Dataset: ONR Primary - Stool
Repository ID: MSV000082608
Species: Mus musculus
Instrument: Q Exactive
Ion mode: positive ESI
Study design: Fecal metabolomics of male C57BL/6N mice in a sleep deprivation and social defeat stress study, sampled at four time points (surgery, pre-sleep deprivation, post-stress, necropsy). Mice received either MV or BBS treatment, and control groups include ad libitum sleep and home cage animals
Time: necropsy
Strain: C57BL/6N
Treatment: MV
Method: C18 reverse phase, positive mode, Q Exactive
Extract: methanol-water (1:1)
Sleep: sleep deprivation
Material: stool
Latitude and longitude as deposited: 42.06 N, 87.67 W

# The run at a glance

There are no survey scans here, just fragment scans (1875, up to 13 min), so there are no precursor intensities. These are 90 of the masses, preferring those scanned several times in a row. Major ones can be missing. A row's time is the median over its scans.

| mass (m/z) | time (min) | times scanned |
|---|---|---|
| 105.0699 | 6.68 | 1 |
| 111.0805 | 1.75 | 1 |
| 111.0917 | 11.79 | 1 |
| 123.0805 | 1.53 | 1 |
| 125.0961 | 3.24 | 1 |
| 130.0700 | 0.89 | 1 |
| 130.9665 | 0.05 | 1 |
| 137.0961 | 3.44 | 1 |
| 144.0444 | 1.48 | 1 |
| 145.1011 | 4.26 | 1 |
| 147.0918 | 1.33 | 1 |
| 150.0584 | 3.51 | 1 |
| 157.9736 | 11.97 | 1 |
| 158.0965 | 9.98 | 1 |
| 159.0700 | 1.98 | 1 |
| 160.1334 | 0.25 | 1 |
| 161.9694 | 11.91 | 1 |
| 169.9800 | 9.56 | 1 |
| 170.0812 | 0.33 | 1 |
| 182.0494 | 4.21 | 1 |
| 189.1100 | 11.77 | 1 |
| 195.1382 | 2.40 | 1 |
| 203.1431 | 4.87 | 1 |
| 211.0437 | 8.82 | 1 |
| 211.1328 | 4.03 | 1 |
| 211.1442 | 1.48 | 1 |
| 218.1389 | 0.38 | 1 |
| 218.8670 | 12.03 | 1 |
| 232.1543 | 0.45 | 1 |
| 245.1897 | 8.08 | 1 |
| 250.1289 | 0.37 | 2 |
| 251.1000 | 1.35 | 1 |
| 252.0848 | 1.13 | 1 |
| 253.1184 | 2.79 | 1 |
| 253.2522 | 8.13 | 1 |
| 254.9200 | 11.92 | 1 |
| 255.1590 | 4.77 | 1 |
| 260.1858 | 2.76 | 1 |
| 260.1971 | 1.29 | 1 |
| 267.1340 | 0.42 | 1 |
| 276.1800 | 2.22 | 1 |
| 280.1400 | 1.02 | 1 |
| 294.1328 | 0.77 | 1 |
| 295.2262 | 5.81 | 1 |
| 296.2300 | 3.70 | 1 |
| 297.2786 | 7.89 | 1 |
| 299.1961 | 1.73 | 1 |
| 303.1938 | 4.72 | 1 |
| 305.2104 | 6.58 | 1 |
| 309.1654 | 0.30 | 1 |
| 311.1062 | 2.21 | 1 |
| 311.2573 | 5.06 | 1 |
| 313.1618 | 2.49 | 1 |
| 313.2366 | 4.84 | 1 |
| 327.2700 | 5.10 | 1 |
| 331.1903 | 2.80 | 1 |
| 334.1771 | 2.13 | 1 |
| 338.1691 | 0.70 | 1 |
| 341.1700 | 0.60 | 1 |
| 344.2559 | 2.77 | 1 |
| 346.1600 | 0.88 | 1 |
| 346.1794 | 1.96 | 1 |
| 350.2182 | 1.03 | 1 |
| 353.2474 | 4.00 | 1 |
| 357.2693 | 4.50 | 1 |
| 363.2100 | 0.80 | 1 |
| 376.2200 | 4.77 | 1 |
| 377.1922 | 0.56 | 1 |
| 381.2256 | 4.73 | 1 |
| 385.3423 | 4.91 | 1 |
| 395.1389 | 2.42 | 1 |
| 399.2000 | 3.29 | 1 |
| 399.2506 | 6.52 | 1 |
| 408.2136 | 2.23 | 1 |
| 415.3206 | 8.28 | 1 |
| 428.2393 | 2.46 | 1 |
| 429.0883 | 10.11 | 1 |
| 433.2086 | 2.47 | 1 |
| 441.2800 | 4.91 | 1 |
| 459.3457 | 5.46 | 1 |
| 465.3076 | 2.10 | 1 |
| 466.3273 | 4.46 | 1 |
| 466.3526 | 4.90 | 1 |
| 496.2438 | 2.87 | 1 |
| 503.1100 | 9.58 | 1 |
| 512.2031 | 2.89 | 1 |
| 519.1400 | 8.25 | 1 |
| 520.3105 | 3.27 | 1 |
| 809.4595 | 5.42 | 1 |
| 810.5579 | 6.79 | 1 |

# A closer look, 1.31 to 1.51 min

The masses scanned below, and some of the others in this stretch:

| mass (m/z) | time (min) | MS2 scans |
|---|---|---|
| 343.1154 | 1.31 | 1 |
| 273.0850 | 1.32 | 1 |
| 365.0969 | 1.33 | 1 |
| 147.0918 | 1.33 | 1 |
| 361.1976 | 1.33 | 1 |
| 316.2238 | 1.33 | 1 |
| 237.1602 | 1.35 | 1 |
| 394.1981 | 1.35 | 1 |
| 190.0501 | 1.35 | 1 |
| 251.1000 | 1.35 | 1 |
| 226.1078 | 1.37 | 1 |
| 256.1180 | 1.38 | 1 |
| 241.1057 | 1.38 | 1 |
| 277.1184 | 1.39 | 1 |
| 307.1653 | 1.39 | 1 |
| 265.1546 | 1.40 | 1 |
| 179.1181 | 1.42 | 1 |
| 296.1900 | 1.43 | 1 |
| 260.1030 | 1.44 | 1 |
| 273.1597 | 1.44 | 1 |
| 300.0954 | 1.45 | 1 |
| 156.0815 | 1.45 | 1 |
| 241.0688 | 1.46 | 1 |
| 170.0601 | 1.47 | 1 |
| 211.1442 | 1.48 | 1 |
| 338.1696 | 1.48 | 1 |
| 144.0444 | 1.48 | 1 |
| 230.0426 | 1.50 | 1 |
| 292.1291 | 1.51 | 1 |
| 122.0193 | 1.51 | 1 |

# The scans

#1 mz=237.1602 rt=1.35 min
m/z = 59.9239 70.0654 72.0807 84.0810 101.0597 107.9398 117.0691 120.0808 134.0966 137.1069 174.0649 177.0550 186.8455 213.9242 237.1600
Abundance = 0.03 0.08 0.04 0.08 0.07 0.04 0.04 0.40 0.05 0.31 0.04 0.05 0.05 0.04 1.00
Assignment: Tentative composition C13H21N2O2+.
Fragment ions: 70.0654 C4H8N+; 72.0807 C4H10N+; 84.0810 C5H10N+; 101.0597 C5H9O2+; 117.0691 C9H9+; 120.0808 C8H10N+; 134.0966 C9H12N+; 137.1069 C8H13N2+; 237.1600 C13H21N2O2+ (precursor)

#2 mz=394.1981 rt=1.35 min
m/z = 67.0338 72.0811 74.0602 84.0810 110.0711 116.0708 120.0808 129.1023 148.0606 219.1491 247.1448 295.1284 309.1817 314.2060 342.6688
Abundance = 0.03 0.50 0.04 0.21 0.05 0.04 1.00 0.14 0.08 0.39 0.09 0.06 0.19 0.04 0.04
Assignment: Likely formula C19H27N3O6 ([M+H]+, ion C19H28N3O6+). This scan alone may not settle the call.
Fragment ions: 72.0811 C4H10N+; 84.0810 C5H10N+; 110.0711 C5H8N3+; 120.0808 C8H10N+; 129.1023 C6H13N2O+; 148.0606 C5H10NO4+; 219.1491 C13H19N2O+; 247.1448 C14H19N2O2+; 295.1284 C14H19N2O5+; 309.1817 C16H25N2O4+
Ranked candidates for C19H27N3O6 [M+H]+: Phe-Val-Glu, CC(C)C(NC(=O)C(N)Cc1ccccc1)C(=O)NC(CCC(=O)O)C(=O)O: 15%; Val-Phe-Glu, CC(C)C(N)C(=O)NC(Cc1ccccc1)C(=O)NC(CCC(=O)O)C(=O)O: 3%; other: 82%

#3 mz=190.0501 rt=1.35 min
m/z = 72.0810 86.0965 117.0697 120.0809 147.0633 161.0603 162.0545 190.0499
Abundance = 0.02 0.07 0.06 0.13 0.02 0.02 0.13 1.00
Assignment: Likely formula C10H7NO3 ([M+H]+, ion C10H8NO3+).

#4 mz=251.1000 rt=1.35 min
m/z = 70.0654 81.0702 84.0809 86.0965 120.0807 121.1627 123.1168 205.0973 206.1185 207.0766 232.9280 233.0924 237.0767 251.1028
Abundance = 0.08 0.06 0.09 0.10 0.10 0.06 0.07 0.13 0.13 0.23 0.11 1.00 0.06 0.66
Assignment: Tentative composition C12H15N2O4+.
Fragment ions: 70.0654 C4H8N+; 81.0702 C6H9+; 84.0809 C5H10N+; 120.0807 C8H10N+; 123.1168 C9H15+; 205.0973 C11H13N2O2+; 207.0766 C10H11N2O3+; 233.0924 C12H13N2O3+; 251.1028 C12H15N2O4+ (precursor)

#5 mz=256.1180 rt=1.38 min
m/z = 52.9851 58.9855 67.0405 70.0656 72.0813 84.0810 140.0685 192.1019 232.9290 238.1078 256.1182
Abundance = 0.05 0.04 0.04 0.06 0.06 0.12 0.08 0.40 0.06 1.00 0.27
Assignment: Tentative composition C12H18NO5+.
Fragment ions: 70.0656 C4H8N+; 72.0813 C4H10N+; 84.0810 C5H10N+; 192.1019 C11H14NO2+; 238.1078 C12H16NO4+; 256.1182 C12H18NO5+ (precursor)

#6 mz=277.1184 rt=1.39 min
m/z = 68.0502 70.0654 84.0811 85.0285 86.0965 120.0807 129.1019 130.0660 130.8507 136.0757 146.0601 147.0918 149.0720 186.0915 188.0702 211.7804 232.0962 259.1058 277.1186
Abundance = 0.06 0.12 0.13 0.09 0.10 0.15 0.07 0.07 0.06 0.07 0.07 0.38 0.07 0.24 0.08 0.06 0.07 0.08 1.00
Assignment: The ion is C14H17N2O4+.
Fragment ions: 68.0502 C4H6N+; 70.0654 C4H8N+; 84.0811 C5H10N+; 85.0285 C4H5O2+; 86.0965 C5H12N+; 120.0807 C8H10N+; 129.1019 C6H13N2O+; 130.0660 C9H8N+; 136.0757 C8H10NO+; 146.0601 C9H8NO+; 147.0918 C9H11N2+; 186.0915 C12H12NO+; 188.0702 C11H10NO2+; 232.0962 C13H14NO3+; 277.1186 C14H17N2O4+ (precursor)
Ranked candidates for C14H18N2O5 [M+H-H2O]+: Glutamylphenylalanine, NC(CCC(=O)NC(Cc1ccccc1)C(=O)O)C(=O)O: 27%; other: 73%

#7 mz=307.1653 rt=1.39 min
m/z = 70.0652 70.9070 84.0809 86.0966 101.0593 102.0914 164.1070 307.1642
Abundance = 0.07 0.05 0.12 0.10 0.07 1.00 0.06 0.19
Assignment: Likely formula C16H22N2O4 ([M+H]+, ion C16H23N2O4+). This scan alone may not settle the call.
Fragment ions: 70.0652 C4H8N+; 84.0809 C5H10N+; 86.0966 C5H12N+; 101.0593 C5H9O2+; 102.0914 C5H12NO+; 164.1070 C10H14NO+; 307.1642 C16H23N2O4+ (precursor)

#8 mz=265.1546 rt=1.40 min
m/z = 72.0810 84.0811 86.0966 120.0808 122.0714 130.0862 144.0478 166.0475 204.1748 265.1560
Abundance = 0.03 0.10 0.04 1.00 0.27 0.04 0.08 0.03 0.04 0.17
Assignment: [M+H]+ of C14H20N2O3; probably Phenylalanylvaline, CC(C)C(NC(=O)C(N)Cc1ccccc1)C(=O)O or a near isomer.
Fragment ions: 84.0811 C5H10N+; 120.0808 C8H10N+; 265.1560 C14H21N2O3+ (precursor)

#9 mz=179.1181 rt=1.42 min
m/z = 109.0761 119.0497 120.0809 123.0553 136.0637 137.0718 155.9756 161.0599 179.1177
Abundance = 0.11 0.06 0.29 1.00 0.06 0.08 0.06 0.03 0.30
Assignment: Tentative composition C10H15N2O+.
Fragment ions: 109.0761 C6H9N2+; 119.0497 C8H7O+; 120.0809 C8H10N+; 123.0553 C6H7N2O+; 137.0718 C7H9N2O+; 179.1177 C10H15N2O+ (precursor)

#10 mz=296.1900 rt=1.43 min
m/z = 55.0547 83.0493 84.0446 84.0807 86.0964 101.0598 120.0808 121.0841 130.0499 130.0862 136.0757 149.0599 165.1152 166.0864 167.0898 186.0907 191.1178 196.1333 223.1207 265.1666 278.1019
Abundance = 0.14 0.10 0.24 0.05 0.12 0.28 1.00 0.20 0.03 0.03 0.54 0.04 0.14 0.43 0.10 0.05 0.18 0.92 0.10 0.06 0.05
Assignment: By mass alone: 120.0808 C8H10N+, 86.0964 C5H12N+, 84.0446 C4H6NO+, 83.0493 C5H7O+, 55.0547 C4H7+.

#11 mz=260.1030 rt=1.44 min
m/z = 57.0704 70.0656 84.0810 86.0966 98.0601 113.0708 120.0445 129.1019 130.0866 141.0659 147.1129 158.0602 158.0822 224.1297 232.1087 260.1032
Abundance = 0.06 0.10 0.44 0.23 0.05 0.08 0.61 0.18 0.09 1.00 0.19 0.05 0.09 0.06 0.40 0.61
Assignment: Best formula C13H13N3O3 as [M+H]+; not identified further.
Fragment ions: 57.0704 C4H9+; 70.0656 C4H8N+; 84.0810 C5H10N+; 98.0601 C5H8NO+; 113.0708 C5H9N2O+; 120.0445 C7H6NO+; 141.0659 C6H9N2O2+; 158.0602 C10H8NO+; 232.1087 C12H14N3O2+; 260.1032 C13H14N3O3+ (precursor)

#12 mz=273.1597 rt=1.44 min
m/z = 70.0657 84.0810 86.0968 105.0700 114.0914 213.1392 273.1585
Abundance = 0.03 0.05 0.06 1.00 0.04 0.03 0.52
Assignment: Tentative composition C16H21N2O2+.
Fragment ions: 84.0810 C5H10N+; 86.0968 C5H12N+; 105.0700 C8H9+; 273.1585 C16H21N2O2+ (precursor)

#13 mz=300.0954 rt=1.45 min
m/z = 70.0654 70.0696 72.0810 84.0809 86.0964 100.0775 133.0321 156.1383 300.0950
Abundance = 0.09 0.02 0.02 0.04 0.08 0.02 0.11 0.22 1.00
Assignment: By mass alone: 86.0964 C5H12N+, 84.0809 C5H10N+, 72.0810 C4H10N+, 70.0654 C4H8N+.

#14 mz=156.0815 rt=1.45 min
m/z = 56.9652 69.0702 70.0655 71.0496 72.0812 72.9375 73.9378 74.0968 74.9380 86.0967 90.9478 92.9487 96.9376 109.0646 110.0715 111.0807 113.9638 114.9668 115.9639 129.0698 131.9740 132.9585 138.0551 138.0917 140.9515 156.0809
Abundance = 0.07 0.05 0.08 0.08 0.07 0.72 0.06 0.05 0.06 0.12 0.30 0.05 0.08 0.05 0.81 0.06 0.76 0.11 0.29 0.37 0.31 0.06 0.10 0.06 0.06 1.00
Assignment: Tentative composition C11H10N+. Much of the strong signal is not assigned to this ion.

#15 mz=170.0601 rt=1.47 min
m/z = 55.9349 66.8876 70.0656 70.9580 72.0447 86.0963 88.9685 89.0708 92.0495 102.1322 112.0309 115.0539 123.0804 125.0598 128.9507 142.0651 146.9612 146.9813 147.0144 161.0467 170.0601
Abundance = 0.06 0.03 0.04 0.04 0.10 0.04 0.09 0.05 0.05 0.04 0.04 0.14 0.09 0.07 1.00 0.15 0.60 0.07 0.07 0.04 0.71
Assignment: The ion is C11H8NO+. Much of the strong signal is not assigned to this ion.

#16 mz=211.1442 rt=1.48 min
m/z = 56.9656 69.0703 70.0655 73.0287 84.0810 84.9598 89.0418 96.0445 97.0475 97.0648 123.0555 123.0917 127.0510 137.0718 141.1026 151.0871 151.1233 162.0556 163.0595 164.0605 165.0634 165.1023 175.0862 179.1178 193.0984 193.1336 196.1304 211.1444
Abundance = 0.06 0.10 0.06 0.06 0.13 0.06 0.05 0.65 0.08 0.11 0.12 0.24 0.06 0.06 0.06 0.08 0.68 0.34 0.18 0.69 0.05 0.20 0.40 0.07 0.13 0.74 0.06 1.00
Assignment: The ion is C11H19N2O2+.
Fragment ions: 69.0703 C5H9+; 70.0655 C4H8N+; 73.0287 C3H5O2+; 84.0810 C5H10N+; 96.0445 C5H6NO+; 97.0648 C6H9O+; 123.0555 C6H7N2O+; 123.0917 C7H11N2+; 127.0510 C5H7N2O2+; 137.0718 C7H9N2O+; 141.1026 C7H13N2O+; 151.0871 C8H11N2O+; 151.1233 C9H15N2+; 165.1023 C9H13N2O+; 179.1178 C10H15N2O+; 193.1336 C11H17N2O+; 211.1444 C11H19N2O2+ (precursor)

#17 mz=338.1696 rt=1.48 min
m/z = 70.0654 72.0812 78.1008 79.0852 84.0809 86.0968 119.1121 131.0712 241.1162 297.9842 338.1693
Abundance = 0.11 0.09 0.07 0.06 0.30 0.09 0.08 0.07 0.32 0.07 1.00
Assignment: By mass alone: 86.0968 C5H12N+, 84.0809 C5H10N+, 72.0812 C4H10N+, 70.0654 C4H8N+.

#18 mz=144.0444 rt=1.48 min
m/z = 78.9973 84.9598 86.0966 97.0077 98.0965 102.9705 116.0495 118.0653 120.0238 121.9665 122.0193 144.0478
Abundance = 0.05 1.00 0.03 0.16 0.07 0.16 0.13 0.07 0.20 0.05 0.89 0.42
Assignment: Tentative composition C9H6NO+. This scan alone may not settle the call. Much of the strong signal is not assigned to this ion.

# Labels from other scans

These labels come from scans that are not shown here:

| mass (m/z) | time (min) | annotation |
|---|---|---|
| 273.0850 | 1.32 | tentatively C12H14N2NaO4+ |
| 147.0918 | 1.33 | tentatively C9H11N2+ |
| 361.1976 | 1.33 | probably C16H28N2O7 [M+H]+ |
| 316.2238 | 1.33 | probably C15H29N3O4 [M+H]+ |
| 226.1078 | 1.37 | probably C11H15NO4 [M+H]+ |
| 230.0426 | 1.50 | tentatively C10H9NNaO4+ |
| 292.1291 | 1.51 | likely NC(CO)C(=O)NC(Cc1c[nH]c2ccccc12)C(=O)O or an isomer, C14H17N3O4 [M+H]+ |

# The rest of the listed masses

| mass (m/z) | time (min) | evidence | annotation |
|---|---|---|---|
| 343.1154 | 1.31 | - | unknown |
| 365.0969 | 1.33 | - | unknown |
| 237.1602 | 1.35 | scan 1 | tentatively C13H21N2O2+ |
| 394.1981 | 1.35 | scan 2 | probably C19H27N3O6 [M+H]+ |
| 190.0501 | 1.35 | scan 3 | probably C10H7NO3 [M+H]+ |
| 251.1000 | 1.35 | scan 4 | tentatively C12H15N2O4+ |
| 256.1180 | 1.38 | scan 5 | tentatively C12H18NO5+ |
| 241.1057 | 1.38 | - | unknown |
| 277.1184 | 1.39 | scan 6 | C14H17N2O4+ |
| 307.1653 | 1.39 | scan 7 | probably C16H22N2O4 [M+H]+ |
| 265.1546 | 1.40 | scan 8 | likely Phenylalanylvaline or an isomer, C14H20N2O3 [M+H]+ |
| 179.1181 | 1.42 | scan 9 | tentatively C10H15N2O+ |
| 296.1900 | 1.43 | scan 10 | unknown |
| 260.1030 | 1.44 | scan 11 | probably C13H13N3O3 [M+H]+ |
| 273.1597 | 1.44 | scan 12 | tentatively C16H21N2O2+ |
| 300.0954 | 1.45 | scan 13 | unknown |
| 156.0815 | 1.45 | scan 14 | tentatively C11H10N+ (the spectrum may be mixed) |
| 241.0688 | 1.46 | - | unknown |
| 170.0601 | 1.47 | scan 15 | probably C11H8NO+ (the spectrum may be mixed) |
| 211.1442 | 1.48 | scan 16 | C11H19N2O2+ |
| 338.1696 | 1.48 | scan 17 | unknown |
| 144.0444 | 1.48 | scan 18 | tentatively C9H6NO+ (the spectrum may be mixed) |
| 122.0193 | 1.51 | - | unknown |